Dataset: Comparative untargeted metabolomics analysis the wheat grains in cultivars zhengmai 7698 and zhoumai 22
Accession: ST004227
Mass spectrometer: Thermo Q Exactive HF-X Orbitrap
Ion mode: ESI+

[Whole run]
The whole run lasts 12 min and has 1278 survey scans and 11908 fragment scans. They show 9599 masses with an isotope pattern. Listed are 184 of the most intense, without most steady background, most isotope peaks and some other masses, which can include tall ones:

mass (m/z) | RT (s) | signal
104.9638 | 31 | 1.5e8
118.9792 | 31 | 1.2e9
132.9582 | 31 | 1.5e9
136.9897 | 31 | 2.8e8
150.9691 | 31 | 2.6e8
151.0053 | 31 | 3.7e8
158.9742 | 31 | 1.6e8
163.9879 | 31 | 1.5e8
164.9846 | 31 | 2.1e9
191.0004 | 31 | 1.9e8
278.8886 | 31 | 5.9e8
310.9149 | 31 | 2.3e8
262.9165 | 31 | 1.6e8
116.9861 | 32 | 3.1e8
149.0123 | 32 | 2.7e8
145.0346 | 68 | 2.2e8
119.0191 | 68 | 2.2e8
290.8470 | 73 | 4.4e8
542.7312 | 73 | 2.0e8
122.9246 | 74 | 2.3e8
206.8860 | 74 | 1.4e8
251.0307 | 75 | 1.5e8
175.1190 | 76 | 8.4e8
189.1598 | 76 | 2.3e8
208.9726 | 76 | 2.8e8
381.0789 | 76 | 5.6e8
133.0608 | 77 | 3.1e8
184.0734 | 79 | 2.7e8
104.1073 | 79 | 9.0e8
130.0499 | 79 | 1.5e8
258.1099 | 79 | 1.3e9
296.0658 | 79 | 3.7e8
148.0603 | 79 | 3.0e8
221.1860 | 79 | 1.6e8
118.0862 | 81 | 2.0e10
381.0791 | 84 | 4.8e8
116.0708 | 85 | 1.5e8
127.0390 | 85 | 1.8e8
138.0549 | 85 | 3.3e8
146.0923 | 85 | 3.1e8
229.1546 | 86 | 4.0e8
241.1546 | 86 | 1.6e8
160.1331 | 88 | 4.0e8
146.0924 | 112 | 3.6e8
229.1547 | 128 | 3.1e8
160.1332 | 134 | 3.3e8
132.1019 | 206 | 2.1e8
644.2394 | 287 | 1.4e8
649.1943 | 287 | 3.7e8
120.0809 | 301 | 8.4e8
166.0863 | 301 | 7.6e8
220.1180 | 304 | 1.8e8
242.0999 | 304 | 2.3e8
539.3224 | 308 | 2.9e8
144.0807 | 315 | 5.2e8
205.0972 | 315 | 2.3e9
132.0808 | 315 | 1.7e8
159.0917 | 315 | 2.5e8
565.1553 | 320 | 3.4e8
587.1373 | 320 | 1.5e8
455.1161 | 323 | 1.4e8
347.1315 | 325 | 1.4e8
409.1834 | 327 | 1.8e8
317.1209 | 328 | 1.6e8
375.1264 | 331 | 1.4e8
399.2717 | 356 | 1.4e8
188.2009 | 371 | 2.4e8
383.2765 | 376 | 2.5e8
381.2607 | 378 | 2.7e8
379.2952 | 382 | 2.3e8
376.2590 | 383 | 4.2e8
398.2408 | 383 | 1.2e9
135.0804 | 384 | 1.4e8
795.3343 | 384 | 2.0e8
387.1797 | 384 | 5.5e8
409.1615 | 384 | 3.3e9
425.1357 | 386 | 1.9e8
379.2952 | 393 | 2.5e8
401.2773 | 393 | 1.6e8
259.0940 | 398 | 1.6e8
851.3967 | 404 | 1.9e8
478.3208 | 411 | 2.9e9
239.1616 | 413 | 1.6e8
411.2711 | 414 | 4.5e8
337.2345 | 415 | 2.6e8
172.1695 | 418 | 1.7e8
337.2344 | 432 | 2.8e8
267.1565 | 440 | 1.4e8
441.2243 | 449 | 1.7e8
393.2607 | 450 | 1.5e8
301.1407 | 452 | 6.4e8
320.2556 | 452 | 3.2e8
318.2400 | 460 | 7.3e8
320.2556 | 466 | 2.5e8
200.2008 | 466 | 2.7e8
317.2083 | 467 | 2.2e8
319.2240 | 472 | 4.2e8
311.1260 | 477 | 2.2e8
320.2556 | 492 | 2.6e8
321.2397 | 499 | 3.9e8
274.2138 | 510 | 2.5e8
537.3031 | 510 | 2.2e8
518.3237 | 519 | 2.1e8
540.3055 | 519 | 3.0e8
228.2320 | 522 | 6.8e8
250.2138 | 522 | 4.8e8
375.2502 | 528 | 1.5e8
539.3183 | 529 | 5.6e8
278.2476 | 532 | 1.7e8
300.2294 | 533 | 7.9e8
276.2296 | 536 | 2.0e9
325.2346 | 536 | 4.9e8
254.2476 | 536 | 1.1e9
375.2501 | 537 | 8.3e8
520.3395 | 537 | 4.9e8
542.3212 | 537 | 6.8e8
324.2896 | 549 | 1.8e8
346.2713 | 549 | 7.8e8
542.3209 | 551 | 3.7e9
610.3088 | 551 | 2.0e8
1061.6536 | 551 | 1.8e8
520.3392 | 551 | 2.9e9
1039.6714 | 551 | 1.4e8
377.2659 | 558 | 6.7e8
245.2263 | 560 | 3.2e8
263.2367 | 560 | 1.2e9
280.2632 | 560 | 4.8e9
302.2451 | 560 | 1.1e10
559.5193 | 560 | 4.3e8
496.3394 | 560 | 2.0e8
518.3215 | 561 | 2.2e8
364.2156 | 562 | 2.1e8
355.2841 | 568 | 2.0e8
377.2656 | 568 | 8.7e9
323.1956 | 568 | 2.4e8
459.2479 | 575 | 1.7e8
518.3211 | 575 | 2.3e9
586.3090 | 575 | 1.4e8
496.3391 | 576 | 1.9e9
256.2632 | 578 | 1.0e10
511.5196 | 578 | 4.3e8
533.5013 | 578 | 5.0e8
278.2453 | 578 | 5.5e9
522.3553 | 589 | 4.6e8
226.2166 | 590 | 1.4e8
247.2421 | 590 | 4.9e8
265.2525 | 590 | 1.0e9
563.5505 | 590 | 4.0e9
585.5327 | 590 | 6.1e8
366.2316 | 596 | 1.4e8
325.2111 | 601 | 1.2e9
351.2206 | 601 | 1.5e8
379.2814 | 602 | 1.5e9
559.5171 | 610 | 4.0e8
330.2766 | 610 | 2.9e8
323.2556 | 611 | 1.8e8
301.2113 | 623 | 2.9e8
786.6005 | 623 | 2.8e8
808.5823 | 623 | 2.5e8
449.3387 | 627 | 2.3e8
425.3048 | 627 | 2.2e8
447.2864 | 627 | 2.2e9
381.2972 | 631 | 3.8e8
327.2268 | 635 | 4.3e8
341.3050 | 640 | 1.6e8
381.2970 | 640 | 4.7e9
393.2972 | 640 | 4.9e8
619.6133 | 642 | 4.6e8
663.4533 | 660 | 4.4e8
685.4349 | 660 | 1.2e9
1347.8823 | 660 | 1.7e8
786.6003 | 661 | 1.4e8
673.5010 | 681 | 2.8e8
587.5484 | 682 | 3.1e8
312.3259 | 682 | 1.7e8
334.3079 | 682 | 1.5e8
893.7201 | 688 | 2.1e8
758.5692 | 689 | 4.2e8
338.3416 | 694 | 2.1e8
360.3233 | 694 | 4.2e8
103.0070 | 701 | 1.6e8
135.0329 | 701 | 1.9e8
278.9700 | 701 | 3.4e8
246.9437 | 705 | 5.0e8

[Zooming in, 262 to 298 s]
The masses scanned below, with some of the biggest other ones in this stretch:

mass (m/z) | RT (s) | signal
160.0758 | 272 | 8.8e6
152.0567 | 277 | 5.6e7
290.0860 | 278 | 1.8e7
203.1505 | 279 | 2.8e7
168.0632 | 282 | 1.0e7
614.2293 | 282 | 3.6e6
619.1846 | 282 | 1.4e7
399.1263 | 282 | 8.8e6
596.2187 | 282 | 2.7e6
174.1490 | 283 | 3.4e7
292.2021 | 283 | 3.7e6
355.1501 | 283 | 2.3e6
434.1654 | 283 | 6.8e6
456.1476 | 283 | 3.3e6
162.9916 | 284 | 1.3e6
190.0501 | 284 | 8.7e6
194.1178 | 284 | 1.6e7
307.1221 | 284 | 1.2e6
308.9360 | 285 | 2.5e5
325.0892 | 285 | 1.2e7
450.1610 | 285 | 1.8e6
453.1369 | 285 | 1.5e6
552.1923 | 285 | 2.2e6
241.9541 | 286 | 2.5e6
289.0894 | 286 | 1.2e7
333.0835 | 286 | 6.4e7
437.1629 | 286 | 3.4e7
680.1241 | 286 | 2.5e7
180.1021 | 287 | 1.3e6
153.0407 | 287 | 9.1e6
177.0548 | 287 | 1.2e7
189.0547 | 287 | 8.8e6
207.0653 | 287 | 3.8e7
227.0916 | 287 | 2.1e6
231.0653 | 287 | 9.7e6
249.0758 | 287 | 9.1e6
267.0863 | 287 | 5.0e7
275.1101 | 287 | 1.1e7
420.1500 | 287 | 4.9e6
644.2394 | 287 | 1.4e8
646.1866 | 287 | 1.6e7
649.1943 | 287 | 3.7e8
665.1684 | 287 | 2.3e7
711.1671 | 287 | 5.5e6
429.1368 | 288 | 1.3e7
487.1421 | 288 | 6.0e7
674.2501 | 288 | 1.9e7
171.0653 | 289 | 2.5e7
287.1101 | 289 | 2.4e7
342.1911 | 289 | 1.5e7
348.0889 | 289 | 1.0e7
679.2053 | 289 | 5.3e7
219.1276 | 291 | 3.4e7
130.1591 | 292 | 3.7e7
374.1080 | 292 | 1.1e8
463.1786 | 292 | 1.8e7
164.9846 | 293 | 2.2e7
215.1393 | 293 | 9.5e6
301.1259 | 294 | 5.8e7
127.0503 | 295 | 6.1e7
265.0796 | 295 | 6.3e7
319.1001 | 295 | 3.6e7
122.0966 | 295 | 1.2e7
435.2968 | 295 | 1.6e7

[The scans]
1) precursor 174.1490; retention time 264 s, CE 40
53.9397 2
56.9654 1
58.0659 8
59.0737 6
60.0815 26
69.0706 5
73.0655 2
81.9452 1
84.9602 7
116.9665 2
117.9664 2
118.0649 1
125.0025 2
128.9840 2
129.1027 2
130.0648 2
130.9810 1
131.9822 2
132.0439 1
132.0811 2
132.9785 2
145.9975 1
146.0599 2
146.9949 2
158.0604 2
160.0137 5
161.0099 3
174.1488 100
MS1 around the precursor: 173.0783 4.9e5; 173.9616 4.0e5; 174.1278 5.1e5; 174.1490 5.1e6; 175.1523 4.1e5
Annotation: Likely formula C9H19NO2 ([M+H]+, ion C9H20NO2+). (p = 0.70).
Peak assignments: 58.0659 C3H8N+ | 60.0815 C3H10N+ | 69.0706 C5H9+ | 73.0655 C4H9O+ | 174.1488 C9H20NO2+ precursor

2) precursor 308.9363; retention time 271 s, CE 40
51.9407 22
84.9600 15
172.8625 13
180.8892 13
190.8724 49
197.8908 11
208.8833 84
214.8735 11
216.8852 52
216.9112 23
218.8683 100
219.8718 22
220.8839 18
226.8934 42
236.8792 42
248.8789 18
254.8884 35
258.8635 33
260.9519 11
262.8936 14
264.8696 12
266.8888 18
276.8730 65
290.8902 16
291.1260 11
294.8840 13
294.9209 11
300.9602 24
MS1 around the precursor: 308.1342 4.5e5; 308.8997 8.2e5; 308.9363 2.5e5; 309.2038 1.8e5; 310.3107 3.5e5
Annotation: Likely inorganic or metal-containing ion. (p = 0.80) The spectrum may be mixed.

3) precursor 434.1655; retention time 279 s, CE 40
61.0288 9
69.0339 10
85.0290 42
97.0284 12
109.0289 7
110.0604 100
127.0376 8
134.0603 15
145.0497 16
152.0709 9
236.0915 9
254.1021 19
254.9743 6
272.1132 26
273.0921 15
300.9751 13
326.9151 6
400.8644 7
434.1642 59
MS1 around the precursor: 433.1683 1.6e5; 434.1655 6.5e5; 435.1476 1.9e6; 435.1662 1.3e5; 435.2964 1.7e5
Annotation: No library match. No confident formula. Precursor loses C6H10O5 to 272.1132, C6H12O6 to 254.1021, C12H20O10 to 110.0604. By mass alone: 152.0709 C8H10NO2+, 110.0604 C6H8NO+, 109.0289 C6H5O2+, 97.0284 C5H5O2+, 85.0290 C4H5O2+, 69.0339 C4H5O+, 61.0288 C2H5O2+.

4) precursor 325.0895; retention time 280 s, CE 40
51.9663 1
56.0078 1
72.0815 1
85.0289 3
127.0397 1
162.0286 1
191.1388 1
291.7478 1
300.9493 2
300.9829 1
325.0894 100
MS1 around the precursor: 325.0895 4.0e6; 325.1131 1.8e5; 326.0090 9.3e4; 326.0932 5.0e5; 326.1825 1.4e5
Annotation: Best ion formula, uncertain: C13H18NaO8+. A better scan would help confirm this.

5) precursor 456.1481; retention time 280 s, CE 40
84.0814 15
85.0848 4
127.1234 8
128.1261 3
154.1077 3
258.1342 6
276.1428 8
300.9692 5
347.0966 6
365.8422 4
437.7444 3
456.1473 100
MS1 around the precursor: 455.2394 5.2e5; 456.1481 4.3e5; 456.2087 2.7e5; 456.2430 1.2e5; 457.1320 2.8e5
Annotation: Best ion formula, uncertain: C18H27NNaO11+. A better scan would help confirm this. (p = 0.69).
Peak assignments: 84.0814 C5H10N+ | 258.1342 C12H20NO5+ | 276.1428 C10H23NNaO6+ | 300.9692 C7H4NNaO11+• | 347.0966 C12H20NaO10+ | 456.1473 C18H27NNaO11+ precursor

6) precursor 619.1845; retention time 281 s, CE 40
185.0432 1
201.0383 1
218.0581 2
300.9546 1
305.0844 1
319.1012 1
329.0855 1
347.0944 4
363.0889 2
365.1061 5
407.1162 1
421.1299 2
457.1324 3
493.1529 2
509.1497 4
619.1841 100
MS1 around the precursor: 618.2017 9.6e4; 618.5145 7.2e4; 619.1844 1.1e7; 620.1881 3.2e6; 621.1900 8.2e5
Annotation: Likely formula C24H36O17 ([M+Na]+, ion C24H36NaO17+). (p = 0.99).
Possible structures for C24H36O17 [M+Na]+ (probability): OCC1OC(OCC2OC(OCC3OC(Oc4ccc(O)cc4)C(O)C(O)C3O)C(O)C(O)C2O)C(O)C(O)C1O, p=17% | OCC1OC(OC2C(CO)OC(OCC3OC(Oc4ccc(O)cc4)C(O)C(O)C3O)C(O)C2O)C(O)C(O)C1O (in silico), p=8% | not listed, p=75%
Peak assignments: 185.0432 C6H10NaO5+ | 201.0383 C6H10NaO6+ | 218.0581 C12H10O4+• | 305.0844 C10H18NaO9+ | 319.1012 C11H20NaO9+ | 329.0855 C12H18NaO9+ | 365.1061 C12H22NaO11+ | 407.1162 C14H24NaO12+ | 457.1324 C18H26NaO12+ | 493.1529 C18H30NaO14+ | 509.1497 C18H30NaO15+ | 619.1841 C24H36NaO17+ precursor

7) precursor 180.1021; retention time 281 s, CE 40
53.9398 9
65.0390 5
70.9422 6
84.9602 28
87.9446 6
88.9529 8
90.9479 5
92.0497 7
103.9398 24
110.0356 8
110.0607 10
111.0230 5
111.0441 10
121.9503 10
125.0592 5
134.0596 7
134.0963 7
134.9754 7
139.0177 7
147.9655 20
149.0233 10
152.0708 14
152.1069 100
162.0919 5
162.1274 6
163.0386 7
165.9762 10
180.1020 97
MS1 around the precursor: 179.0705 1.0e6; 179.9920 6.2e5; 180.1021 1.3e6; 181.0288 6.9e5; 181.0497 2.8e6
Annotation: Likely fusaric acid, CCCCc1ccc(C(=O)O)nc1 (C10H13NO2, [M+H]+). (p = 0.71) The spectrum may be mixed.
Possible structures for C10H13NO2 [M+H]+ (probability): fusaric acid, CCCCc1ccc(C(=O)O)nc1, p=71% | not listed, p=29%
Peak assignments: 65.0390 C5H5+ | 92.0497 C6H6N+ | 110.0607 C6H8NO+ | 111.0441 C6H7O2+ | 125.0592 C7H9O2+ | 134.0596 C8H8NO+ | 134.0963 C9H12N+ | 152.0708 C8H10NO2+ | 152.1069 C9H14NO+ | 162.0919 C10H12NO+ | 180.1020 C10H14NO2+ precursor

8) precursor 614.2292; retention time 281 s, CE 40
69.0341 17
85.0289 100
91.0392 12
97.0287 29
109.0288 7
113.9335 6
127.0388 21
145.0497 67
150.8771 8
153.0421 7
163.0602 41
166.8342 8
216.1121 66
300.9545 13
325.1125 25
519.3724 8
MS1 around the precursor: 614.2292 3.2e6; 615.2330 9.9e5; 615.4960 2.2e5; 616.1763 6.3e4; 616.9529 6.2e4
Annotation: Comes out with scan 6, and together they fit one molecule, C24H36O17, as [M+Na]+ there and [M+NH4]+ here. [M+NH4]+ of C24H36O17; a weak lead is OCC1OC(OC2C(CO)OC(OC3C(CO)OC(Oc4ccc(O)cc4)C(O)C3O)C(O)C2O)C(O)C(O)C1O or something close to it. (p = 0.52).
Possible structures for C24H36O17 [M+NH4]+ (probability): OCC1OC(OC2C(CO)OC(OC3C(CO)OC(Oc4ccc(O)cc4)C(O)C3O)C(O)C2O)C(O)C(O)C1O, p=10% | OCC1OC(OCC2OC(OCC3OC(Oc4ccc(O)cc4)C(O)C(O)C3O)C(O)C(O)C2O)C(O)C(O)C1O, p=3% | not listed, p=87%
Peak assignments: 69.0341 C4H5O+ | 85.0289 C4H5O2+ | 91.0392 C3H7O3+ | 97.0287 C5H5O2+ | 109.0288 C6H5O2+ | 127.0388 C6H7O3+ | 145.0497 C6H9O4+ | 163.0602 C6H11O5+

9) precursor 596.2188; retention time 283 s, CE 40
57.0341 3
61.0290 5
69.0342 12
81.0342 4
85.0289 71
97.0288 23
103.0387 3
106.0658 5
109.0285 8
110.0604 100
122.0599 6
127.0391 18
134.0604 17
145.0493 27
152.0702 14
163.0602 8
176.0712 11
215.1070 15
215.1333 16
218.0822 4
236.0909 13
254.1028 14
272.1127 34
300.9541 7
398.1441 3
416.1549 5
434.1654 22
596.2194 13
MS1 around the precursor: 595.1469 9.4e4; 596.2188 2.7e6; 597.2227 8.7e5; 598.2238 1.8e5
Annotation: Likely formula C24H37NO16 ([M+H]+, ion C24H38NO16+). (p = 0.99).
Peak assignments: 61.0290 C2H5O2+ | 69.0342 C4H5O+ | 85.0289 C4H5O2+ | 97.0288 C5H5O2+ | 106.0658 C7H8N+ | 109.0285 C6H5O2+ | 110.0604 C6H8NO+ | 122.0599 C7H8NO+ | 127.0391 C6H7O3+ | 134.0604 C8H8NO+ | 145.0493 C6H9O4+ | 152.0702 C8H10NO2+ | 163.0602 C6H11O5+ | 176.0712 C10H10NO2+ | 215.1070 C14H15O2+ | 254.1028 C12H16NO5+ | 272.1127 C12H18NO6+ | 416.1549 C18H26NO10+ | 434.1654 C18H28NO11+ | 596.2194 C24H38NO16+ precursor

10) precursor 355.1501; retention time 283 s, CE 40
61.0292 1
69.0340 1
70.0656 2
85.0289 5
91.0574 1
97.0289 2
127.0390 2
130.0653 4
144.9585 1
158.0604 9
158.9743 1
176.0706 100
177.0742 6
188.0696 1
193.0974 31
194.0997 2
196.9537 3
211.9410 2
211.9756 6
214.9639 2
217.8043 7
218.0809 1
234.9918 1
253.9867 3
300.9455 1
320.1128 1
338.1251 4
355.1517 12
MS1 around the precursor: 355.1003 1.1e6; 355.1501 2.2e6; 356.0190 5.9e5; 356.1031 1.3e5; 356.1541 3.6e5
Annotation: Likely formula C16H22N2O7 ([M+H]+, ion C16H23N2O7+). (p = 0.91).
Peak assignments: 85.0289 C4H5O2+ | 158.0604 C10H8NO+ | 176.0706 C10H10NO2+ | 193.0974 C10H13N2O2+ | 338.1251 C16H20NO7+ | 355.1517 C16H23N2O7+ precursor

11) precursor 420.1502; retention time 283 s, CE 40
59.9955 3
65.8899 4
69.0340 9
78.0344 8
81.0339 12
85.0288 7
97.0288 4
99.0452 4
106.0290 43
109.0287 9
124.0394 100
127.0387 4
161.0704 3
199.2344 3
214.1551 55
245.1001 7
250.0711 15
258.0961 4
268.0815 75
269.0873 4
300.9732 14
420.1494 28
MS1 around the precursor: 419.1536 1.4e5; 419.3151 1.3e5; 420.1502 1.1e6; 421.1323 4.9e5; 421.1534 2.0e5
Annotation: Likely formula C17H25NO11 ([M+H]+, ion C17H26NO11+). (p = 0.96). Class: Fatty Acyls.
Possible structures for C17H25NO11 [M+H]+ (probability): O=C(OCC1OC(OCC(O)C(O)C(O)CO)C(O)C(O)C1O)c1cccnc1 (in silico), p=16% | O=C(OCC1OC(OC(C(O)CO)C(O)CO)C(O)C(O)C1O)c1cccnc1 (in silico), p=3% | O=C(OCC1OC(OC(CO)C(O)C(O)CO)C(O)C(O)C1O)c1cccnc1 (in silico), p=3% | not listed, p=78%
Peak assignments: 69.0340 C4H5O+ | 78.0344 C5H4N+ | 81.0339 C5H5O+ | 85.0288 C4H5O2+ | 97.0288 C5H5O2+ | 99.0452 C5H7O2+ | 106.0290 C6H4NO+ | 109.0287 C6H5O2+ | 124.0394 C6H6NO2+ | 127.0387 C6H7O3+ | 268.0815 C12H14NO6+ | 420.1494 C17H26NO11+ precursor

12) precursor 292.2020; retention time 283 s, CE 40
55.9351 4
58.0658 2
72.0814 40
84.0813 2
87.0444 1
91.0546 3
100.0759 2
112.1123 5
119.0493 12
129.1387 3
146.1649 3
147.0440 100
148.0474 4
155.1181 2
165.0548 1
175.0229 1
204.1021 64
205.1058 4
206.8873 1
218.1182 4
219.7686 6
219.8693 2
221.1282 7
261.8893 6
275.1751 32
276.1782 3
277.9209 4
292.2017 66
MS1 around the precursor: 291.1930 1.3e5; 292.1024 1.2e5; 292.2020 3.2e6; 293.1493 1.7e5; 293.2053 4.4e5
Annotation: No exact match. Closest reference: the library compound, NCCCCNCCCNC(=O)C=Cc1ccccc1 ([M+H]+ 276.2070), shifted by +15.9949 (+O). Formula C16H25N3O2, [M+H]+. Probably an extra oxygen (hydroxylated or oxidized form); the site is not known. The scaffold is a hypothesis.
Peak assignments: 72.0814 C4H10N+ | 112.1123 C7H14N+ | 119.0493 C8H7O+ | 147.0440 C9H7O2+ | 204.1021 C12H14NO2+ | 221.1282 C12H17N2O2+ | 292.2017 C16H26N3O2+ precursor

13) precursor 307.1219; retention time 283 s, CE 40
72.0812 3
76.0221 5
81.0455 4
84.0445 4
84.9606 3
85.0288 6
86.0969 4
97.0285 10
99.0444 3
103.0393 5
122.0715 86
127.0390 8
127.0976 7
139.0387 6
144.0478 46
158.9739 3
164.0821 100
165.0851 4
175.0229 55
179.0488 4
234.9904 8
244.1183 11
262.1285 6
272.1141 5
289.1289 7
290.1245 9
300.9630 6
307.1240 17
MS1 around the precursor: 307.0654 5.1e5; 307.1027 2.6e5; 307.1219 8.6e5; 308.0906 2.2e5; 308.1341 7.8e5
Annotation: Likely formula C14H19N4O2S ([M]+, ion C14H19N4O2S+). (p = 0.91). Class: Diazines.
Possible structures for C14H19N4O2S [M]+ (probability): CC(=O)Nc1nc(C)ncc1C[n+]1csc(CCO)c1C (in silico), p=20% | CC(=O)OCCc1sc[n+](Cc2cnc(C)nc2N)c1C, p=9% | CC(=O)Nc1ccc(C[n+]2csc(CCO)c2C)c(N)n1, p=3% | not listed, p=68%
Peak assignments: 76.0221 C2H6NS+ | 84.0445 C4H6NO+ | 85.0288 C4H5O2+ | 97.0285 C5H5O2+ | 122.0715 C6H8N3+ | 127.0976 C5H11N4+ | 144.0478 C6H10NOS+ | 164.0821 C8H10N3O+ | 307.1240 C14H19N4O2S+ precursor

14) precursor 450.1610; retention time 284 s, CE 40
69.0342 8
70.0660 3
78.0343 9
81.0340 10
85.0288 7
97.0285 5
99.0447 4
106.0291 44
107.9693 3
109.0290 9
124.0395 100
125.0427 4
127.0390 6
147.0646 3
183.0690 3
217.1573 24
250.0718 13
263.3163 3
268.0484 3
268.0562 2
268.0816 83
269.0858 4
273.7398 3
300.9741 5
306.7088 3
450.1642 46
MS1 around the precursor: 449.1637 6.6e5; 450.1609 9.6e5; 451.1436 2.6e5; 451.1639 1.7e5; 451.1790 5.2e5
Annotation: Likely formula C18H27NO12 ([M+H]+, ion C18H28NO12+). (p = 0.98). Class: Fatty Acyls.
Possible structures for C18H27NO12 [M+H]+ (probability): O=C(OCC1OC(OCC(O)C(O)C(O)C(O)CO)C(O)C(O)C1O)c1cccnc1 (in silico), p=10% | O=C(OCC1OC(OC(C(O)CO)C(O)C(O)CO)C(O)C(O)C1O)c1cccnc1 (in silico), p=8% | not listed, p=82%
Peak assignments: 69.0342 C4H5O+ | 78.0343 C5H4N+ | 81.0340 C5H5O+ | 85.0288 C4H5O2+ | 97.0285 C5H5O2+ | 106.0291 C6H4NO+ | 109.0290 C6H5O2+ | 124.0395 C6H6NO2+ | 127.0390 C6H7O3+ | 268.0816 C12H14NO6+ | 450.1642 C18H28NO12+ precursor

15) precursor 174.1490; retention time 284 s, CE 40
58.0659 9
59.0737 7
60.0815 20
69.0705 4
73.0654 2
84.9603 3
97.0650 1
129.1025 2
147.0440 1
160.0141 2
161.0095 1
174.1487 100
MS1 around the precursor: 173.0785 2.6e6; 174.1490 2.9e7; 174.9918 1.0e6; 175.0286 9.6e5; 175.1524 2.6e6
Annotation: The ion is C9H20NO2+. (p = 1.00). Class: Carboxylic acids and derivatives.
Peak assignments: 58.0659 C3H8N+ | 60.0815 C3H10N+ | 69.0705 C5H9+ | 73.0654 C4H9O+ | 174.1487 C9H20NO2+ precursor

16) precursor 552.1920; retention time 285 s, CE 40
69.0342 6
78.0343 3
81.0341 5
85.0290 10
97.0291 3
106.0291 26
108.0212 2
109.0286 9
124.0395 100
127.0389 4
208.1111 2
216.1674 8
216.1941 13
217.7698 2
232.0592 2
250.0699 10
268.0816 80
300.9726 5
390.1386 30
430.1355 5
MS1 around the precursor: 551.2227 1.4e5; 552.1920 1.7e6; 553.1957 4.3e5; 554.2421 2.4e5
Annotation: The ion is C22H34NO15+. (p = 0.99).
Peak assignments: 69.0342 C4H5O+ | 81.0341 C5H5O+ | 85.0290 C4H5O2+ | 106.0291 C6H4NO+ | 109.0286 C6H5O2+ | 124.0395 C6H6NO2+ | 127.0389 C6H7O3+ | 268.0816 C12H14NO6+ | 430.1355 C18H24NO11+

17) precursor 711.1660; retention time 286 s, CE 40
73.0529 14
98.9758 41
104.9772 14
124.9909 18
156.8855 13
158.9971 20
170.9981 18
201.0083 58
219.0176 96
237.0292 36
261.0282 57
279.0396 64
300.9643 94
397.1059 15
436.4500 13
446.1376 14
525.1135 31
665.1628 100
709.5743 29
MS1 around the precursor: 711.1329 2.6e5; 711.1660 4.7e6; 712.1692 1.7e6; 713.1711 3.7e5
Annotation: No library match. Formula candidates: C37H33N2O9P2+ 0.11. Precursor loses CH2O2 to 665.1628.

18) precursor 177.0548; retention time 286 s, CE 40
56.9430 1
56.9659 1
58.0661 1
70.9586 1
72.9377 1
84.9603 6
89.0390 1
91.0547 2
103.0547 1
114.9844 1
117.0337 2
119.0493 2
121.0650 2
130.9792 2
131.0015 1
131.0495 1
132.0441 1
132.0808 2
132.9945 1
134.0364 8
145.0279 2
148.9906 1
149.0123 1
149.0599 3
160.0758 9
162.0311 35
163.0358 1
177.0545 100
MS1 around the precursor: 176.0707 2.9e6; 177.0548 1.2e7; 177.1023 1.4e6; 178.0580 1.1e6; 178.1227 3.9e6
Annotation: The ion is C10H9O3+. (p = 1.00).
Peak assignments: 91.0547 C7H7+ | 117.0337 C8H5O+ | 119.0493 C8H7O+ | 121.0650 C8H9O+ | 134.0364 C8H6O2+• | 145.0279 C9H5O2+ | 149.0599 C9H9O2+ | 162.0311 C9H6O3+• | 177.0545 C10H9O3+ precursor

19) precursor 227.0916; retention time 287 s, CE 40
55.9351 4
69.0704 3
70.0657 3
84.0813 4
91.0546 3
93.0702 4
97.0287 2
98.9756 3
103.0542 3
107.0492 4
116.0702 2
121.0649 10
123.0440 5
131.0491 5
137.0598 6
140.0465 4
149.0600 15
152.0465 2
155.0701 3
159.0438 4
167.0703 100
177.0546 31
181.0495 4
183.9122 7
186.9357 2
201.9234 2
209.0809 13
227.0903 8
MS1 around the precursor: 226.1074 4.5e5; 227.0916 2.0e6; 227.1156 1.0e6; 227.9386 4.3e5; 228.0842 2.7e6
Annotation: Likely formula C11H14O5 ([M+H]+, ion C11H15O5+). (p = 0.96).
Peak assignments: 107.0492 C7H7O+ | 121.0649 C8H9O+ | 123.0440 C7H7O2+ | 131.0491 C9H7O+ | 137.0598 C8H9O2+ | 149.0600 C9H9O2+ | 167.0703 C9H11O3+ | 177.0546 C10H9O3+ | 181.0495 C9H9O4+ | 209.0809 C11H13O4+ | 227.0903 C11H15O5+ precursor

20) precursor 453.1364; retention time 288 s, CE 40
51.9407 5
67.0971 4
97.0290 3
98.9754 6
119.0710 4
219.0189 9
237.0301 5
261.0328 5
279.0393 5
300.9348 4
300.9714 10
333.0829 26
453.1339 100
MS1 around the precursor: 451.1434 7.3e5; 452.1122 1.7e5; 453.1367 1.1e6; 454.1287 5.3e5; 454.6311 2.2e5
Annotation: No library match. No confident formula. By mass alone: 119.0710 C5H11O3+, 97.0290 C5H5O2+.

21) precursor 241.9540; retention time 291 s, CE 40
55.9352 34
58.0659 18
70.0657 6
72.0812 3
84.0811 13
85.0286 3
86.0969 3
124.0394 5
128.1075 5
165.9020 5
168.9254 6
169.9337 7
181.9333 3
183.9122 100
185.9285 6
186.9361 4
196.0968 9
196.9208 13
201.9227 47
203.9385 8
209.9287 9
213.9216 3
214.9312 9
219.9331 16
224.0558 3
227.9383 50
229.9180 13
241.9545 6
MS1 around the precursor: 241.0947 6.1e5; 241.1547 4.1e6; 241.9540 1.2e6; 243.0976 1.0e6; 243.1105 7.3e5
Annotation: Likely inorganic or metal-containing ion. (p = 0.80)

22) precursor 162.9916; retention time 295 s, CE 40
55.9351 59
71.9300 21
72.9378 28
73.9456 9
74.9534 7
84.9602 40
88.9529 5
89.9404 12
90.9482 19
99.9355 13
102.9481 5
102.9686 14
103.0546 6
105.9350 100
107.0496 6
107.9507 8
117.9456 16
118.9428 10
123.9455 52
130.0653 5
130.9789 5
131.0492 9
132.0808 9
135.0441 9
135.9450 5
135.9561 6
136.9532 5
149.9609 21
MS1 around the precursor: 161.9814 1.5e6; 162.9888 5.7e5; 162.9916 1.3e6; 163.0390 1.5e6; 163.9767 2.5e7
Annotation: Likely inorganic or metal-containing ion. (p = 0.80) The spectrum may be mixed.

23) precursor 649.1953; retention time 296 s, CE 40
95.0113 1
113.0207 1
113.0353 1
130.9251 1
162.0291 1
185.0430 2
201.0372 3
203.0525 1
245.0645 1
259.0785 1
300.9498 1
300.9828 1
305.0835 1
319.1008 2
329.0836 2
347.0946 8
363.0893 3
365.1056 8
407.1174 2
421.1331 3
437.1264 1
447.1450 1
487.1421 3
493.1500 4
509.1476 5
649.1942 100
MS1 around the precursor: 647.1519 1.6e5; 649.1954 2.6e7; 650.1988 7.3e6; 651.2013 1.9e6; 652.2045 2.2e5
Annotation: [M+Na]+ of C25H38O18; a weak lead is COc1cc(OC2OC(COC3OC(COC4OC(CO)C(O)C(O)C4O)C(O)C(O)C3O)C(O)C(O)C2O)ccc1O or something close to it. (p = 0.52).
Peak assignments: 95.0113 C3H4NaO2+ | 113.0207 C3H6NaO3+ | 185.0430 C6H10NaO5+ | 201.0372 C6H10NaO6+ | 203.0525 C6H12NaO6+ | 245.0645 C8H14NaO7+ | 319.1008 C11H20NaO9+ | 347.0946 C12H20NaO10+ | 365.1056 C12H22NaO11+ | 407.1174 C14H24NaO12+ | 421.1331 C15H26NaO12+ | 437.1264 C15H26NaO13+ | 487.1421 C19H28NaO13+ | 509.1476 C18H30NaO15+ | 649.1942 C25H38NaO18+ precursor

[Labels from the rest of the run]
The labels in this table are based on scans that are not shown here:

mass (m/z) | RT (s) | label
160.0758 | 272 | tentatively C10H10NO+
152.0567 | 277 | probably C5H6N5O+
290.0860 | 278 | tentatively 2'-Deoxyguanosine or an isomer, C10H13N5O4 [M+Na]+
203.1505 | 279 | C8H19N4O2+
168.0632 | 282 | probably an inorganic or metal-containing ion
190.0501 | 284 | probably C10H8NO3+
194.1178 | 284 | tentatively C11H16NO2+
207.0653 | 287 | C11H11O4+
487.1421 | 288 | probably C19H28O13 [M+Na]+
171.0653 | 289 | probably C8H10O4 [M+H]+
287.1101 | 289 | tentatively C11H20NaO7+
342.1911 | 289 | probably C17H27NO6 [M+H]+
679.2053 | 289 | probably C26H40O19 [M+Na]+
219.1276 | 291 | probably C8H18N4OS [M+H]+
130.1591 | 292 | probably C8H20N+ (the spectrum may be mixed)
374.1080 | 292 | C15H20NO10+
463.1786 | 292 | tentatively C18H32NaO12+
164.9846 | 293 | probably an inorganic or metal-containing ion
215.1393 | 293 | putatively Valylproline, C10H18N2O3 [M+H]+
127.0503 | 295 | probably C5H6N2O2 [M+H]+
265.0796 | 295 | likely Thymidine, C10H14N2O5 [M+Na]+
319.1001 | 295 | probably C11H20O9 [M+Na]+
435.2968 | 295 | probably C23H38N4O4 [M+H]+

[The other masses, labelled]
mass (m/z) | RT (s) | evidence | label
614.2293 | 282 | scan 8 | tentatively OCC1OC(OC2C(CO)OC(OC3C(CO)OC(Oc4ccc(O)cc4)C(O)C3O)C(O)C2O)C(O)C(O)C1O or an isomer, C24H36O17 [M+NH4]+
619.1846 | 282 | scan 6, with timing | probably [M+Na]+ of the molecule that gives 614.2293 (C24H36O17)
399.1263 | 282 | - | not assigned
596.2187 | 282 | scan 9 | probably C24H37NO16 [M+H]+
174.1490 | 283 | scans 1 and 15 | probably C9H19NO2 [M+H]+
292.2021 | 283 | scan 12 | probably C16H25N3O2 [M+H]+
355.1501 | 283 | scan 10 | probably C16H22N2O7 [M+H]+
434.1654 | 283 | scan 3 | not assigned
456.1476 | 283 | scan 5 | tentatively C18H27NNaO11+
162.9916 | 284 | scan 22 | probably an inorganic or metal-containing ion
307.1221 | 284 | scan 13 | probably C14H19N4O2S [M]+
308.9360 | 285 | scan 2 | probably an inorganic or metal-containing ion
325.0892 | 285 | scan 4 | tentatively C13H18NaO8+
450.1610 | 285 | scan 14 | probably C18H27NO12 [M+H]+
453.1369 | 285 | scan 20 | not assigned
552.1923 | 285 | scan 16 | C22H34NO15+
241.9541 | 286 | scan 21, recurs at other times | probably an inorganic or metal-containing ion (perhaps background, or a peak's tail)
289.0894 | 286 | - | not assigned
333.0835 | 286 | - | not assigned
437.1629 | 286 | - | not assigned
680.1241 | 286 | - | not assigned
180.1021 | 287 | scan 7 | likely fusaric acid, C10H13NO2 [M+H]+ (the spectrum may be mixed)
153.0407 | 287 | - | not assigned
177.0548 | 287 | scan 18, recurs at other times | C10H9O3+ (perhaps background, or a peak's tail)
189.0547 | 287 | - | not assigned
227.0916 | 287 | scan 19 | probably C11H14O5 [M+H]+
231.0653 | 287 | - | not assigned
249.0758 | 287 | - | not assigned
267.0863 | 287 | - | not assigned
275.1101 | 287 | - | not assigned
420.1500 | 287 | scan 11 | probably C17H25NO11 [M+H]+
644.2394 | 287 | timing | probably [M+NH4]+ of the molecule that gives 649.1943 (C25H38O18)
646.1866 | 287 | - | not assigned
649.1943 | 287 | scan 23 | tentatively COc1cc(OC2OC(COC3OC(COC4OC(CO)C(O)C(O)C4O)C(O)C(O)C3O)C(O)C(O)C2O)ccc1O or an isomer, C25H38O18 [M+Na]+
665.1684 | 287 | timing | probably [M+K]+ of the molecule that gives 649.1943 (C25H38O18)
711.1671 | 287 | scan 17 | not assigned
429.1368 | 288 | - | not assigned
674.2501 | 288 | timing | probably [M+NH4]+ of the molecule that gives 679.2053 (C26H40O19)
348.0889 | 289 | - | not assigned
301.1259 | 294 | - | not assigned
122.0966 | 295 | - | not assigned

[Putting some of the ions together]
- At 282 s, 2 masses probably come from one molecule, tentatively OCC1OC(OC2C(CO)OC(OC3C(CO)OC(Oc4ccc(O)cc4)C(O)C3O)C(O)C2O)C(O)C(O)C1O or an isomer (C24H36O17): 614.2293 [M+NH4]+ and 619.1846 [M+Na]+.
- At 287 s, 3 masses probably come from one molecule, tentatively COc1cc(OC2OC(COC3OC(COC4OC(CO)C(O)C(O)C4O)C(O)C(O)C3O)C(O)C(O)C2O)ccc1O or an isomer (C25H38O18): 649.1943 [M+Na]+, 644.2394 [M+NH4]+ and 665.1684 [M+K]+.
- At 289 s, 2 masses probably come from one molecule, C26H40O19: 679.2053 [M+Na]+ and 674.2501 [M+NH4]+.